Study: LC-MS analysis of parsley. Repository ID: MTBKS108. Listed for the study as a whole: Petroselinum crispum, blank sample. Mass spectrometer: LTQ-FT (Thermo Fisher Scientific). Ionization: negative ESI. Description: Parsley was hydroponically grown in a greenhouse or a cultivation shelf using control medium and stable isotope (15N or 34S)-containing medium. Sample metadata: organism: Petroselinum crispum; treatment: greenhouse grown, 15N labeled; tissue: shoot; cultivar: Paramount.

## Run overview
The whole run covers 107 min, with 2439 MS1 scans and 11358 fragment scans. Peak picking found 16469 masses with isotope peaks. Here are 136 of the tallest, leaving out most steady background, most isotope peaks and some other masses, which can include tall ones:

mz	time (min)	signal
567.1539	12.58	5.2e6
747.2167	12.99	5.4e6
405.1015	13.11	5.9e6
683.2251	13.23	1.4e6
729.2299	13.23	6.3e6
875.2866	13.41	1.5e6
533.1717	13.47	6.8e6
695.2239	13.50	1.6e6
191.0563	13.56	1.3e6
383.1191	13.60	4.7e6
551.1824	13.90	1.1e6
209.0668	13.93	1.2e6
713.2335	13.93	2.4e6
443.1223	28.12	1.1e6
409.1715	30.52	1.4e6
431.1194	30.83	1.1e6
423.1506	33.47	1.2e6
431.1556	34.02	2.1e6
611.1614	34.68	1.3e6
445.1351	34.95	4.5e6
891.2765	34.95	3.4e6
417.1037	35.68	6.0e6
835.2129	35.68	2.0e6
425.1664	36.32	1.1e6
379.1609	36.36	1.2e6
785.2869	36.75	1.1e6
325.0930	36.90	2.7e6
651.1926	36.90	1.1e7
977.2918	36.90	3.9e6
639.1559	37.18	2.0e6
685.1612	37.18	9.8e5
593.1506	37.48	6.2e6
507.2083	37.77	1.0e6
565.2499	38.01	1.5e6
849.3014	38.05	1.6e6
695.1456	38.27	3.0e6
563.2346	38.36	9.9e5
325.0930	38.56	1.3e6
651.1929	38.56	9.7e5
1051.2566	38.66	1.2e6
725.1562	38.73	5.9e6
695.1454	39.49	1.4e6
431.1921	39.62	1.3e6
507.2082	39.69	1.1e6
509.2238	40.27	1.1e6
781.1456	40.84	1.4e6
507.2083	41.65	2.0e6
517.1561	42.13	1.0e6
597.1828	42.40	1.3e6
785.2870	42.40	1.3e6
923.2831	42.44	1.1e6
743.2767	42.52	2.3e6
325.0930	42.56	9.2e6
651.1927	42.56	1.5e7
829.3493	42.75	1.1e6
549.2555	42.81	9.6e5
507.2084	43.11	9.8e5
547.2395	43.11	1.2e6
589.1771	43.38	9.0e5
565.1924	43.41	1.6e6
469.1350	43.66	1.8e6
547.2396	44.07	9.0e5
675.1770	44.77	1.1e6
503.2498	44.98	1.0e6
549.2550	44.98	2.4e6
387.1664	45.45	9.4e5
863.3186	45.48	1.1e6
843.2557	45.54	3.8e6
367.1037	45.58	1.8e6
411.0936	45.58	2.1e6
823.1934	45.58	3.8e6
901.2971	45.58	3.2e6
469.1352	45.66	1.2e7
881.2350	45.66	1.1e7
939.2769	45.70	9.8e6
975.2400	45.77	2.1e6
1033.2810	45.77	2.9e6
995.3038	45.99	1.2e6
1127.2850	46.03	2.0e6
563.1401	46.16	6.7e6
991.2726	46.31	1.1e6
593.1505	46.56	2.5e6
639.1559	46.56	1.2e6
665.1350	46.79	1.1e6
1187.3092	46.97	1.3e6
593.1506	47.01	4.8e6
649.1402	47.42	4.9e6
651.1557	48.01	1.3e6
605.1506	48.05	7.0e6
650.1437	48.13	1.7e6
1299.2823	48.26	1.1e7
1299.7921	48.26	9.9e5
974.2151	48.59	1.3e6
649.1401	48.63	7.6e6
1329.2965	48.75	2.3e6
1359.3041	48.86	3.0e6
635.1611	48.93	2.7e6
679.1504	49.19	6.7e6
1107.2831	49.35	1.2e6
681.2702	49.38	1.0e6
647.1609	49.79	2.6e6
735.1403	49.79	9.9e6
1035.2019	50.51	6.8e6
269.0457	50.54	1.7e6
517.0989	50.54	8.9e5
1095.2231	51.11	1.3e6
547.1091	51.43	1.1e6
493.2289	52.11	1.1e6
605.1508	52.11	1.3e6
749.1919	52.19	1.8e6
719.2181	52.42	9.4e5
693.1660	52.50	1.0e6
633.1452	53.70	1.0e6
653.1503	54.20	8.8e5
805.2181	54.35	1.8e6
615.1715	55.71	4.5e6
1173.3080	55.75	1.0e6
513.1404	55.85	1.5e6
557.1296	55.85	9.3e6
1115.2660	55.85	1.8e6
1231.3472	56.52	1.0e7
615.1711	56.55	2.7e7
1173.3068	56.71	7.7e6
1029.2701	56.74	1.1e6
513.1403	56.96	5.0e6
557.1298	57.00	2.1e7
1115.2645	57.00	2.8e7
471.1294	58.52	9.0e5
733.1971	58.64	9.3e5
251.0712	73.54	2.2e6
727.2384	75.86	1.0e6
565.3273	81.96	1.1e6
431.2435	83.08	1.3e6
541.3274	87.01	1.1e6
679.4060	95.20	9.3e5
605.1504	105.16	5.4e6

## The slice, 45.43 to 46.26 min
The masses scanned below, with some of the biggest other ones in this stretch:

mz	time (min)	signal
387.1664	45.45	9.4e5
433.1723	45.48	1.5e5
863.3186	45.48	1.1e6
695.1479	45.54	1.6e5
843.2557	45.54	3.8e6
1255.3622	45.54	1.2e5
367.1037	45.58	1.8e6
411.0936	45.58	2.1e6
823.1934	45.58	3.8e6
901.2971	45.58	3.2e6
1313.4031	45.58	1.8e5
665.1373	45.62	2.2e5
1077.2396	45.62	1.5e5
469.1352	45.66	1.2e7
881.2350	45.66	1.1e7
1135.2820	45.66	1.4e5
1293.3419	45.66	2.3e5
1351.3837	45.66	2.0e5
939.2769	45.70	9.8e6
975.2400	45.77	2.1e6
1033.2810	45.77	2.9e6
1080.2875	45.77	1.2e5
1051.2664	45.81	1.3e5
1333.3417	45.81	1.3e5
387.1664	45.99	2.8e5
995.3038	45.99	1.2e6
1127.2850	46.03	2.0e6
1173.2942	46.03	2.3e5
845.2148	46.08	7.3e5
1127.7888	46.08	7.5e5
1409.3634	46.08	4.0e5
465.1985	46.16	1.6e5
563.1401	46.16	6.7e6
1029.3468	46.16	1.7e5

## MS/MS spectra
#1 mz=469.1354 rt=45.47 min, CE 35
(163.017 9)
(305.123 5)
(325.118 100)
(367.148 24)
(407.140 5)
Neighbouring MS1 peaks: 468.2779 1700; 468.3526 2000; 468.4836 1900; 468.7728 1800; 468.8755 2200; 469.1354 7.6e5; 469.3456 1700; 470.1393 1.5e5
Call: Ion formula C21H25O12-; adduct and structure open. This scan alone may not settle the call. Some main peaks are unassigned, so the spectrum may be mixed.

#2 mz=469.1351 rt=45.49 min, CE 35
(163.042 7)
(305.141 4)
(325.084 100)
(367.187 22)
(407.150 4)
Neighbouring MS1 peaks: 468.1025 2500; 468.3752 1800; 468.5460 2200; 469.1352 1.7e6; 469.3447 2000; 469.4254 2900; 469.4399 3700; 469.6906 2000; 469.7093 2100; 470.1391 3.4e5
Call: Ion formula C21H25O12-; adduct and structure open. This scan alone may not settle the call. Some main peaks are unassigned, so the spectrum may be mixed.

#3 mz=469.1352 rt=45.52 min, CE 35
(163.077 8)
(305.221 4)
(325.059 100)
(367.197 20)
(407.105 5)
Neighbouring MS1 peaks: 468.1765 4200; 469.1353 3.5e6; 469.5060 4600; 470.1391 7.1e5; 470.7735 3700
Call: Ion formula C21H25O12-; adduct and structure open. This scan alone may not settle the call.

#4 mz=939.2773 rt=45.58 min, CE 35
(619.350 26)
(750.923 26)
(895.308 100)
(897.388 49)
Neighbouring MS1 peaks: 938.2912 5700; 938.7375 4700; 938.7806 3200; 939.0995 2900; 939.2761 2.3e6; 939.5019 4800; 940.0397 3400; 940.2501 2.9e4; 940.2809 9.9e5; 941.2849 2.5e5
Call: Tentative composition C42H51O24-. This scan alone may not settle the call. Some main peaks are unassigned, so the spectrum may be mixed.

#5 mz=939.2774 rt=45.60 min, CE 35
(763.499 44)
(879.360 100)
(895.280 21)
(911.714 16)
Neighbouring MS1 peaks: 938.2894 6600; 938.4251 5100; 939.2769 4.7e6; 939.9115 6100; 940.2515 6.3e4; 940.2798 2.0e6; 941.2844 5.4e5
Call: Tentative composition C42H51O24-. This scan alone may not settle the call. Some main peaks are unassigned, so the spectrum may be mixed.

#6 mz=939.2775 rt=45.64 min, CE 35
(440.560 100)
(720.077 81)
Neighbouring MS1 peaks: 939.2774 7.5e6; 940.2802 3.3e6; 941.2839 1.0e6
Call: Tentative composition C42H51O24-. This scan alone may not settle the call. Some main peaks are unassigned, so the spectrum may be mixed.

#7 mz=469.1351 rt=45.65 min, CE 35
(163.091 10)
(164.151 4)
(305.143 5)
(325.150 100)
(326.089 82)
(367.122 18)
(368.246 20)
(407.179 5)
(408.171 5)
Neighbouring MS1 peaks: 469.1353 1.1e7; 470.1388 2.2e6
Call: Ion formula C21H25O12-; adduct and structure open. This scan alone may not settle the call. Some main peaks are unassigned, so the spectrum may be mixed.

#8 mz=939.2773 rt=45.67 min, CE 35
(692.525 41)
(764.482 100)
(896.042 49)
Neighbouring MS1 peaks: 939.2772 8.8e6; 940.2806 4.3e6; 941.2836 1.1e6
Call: Tentative composition C42H51O24-. This scan alone may not settle the call. Some main peaks are unassigned, so the spectrum may be mixed.

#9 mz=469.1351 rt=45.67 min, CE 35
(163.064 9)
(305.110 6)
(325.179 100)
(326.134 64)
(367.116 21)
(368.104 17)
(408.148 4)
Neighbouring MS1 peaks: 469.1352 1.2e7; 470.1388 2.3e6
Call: Ion formula C21H25O12-; adduct and structure open. This scan alone may not settle the call. Some main peaks are unassigned, so the spectrum may be mixed.

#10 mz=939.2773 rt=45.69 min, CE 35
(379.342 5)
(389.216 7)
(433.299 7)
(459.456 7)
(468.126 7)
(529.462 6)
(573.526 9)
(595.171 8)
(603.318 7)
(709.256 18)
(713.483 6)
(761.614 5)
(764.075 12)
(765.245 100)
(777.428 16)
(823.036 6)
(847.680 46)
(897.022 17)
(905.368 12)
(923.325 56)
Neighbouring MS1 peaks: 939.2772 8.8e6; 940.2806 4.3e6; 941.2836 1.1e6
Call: Tentative composition C42H51O24-. This scan alone may not settle the call. Some main peaks are unassigned, so the spectrum may be mixed.

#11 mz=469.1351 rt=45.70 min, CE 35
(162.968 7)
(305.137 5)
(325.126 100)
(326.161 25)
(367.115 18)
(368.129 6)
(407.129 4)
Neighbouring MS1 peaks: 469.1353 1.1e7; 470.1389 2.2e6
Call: Ion formula C21H25O12-; adduct and structure open. This scan alone may not settle the call.

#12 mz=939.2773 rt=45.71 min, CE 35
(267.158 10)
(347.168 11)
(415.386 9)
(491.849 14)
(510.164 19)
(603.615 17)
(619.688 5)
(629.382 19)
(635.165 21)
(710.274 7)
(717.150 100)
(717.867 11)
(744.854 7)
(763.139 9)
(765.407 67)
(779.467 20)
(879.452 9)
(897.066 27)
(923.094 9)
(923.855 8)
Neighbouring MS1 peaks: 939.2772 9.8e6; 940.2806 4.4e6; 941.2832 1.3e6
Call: Tentative composition C42H51O24-. This scan alone may not settle the call. Some main peaks are unassigned, so the spectrum may be mixed.

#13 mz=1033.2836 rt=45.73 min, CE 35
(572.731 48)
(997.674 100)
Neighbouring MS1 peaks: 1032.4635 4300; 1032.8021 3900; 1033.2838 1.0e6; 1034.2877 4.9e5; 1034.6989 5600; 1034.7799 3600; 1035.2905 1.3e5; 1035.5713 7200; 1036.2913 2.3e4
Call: Tentative composition C47H53O26-. This scan alone may not settle the call. Some main peaks are unassigned, so the spectrum may be mixed.

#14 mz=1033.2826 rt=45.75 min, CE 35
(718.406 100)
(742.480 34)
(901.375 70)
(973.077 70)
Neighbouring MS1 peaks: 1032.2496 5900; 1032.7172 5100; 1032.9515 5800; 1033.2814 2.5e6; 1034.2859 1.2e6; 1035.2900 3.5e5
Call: Tentative composition C47H53O26-. This scan alone may not settle the call. Some main peaks are unassigned, so the spectrum may be mixed.

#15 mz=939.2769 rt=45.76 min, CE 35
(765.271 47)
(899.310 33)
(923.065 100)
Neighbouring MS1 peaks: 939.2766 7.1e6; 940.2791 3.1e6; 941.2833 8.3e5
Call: Tentative composition C42H51O24-. This scan alone may not settle the call. Some main peaks are unassigned, so the spectrum may be mixed.

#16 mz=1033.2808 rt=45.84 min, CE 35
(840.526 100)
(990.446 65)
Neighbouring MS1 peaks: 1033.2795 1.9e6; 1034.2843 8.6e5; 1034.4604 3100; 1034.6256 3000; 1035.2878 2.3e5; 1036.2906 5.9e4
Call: Tentative composition C47H53O26-. This scan alone may not settle the call. Some main peaks are unassigned, so the spectrum may be mixed.

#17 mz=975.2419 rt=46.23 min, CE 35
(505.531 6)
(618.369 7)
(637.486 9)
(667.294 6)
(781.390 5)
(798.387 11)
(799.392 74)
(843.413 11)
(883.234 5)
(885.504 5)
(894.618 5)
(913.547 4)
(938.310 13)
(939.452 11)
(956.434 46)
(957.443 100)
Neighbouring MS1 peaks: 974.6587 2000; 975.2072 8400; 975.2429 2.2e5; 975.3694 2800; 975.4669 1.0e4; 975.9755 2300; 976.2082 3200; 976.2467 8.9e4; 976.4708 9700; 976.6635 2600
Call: Tentative composition C44H47O25-. Some main peaks are unassigned, so the spectrum may be mixed.

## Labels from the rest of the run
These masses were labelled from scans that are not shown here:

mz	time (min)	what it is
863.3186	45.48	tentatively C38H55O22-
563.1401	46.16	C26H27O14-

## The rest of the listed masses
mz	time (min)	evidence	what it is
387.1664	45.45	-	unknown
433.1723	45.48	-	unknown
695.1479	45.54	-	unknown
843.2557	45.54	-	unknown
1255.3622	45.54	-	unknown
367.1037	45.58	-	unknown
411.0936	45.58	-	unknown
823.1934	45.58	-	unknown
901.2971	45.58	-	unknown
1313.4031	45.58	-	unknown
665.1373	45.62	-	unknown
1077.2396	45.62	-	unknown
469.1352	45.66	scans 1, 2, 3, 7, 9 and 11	probably C21H25O12- (the spectrum may be mixed)
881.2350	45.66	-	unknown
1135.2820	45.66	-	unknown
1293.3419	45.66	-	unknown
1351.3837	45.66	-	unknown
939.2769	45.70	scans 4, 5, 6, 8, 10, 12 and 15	tentatively C42H51O24- (the spectrum may be mixed)
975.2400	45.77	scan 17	tentatively C44H47O25- (the spectrum may be mixed)
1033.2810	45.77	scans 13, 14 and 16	tentatively C47H53O26- (the spectrum may be mixed)
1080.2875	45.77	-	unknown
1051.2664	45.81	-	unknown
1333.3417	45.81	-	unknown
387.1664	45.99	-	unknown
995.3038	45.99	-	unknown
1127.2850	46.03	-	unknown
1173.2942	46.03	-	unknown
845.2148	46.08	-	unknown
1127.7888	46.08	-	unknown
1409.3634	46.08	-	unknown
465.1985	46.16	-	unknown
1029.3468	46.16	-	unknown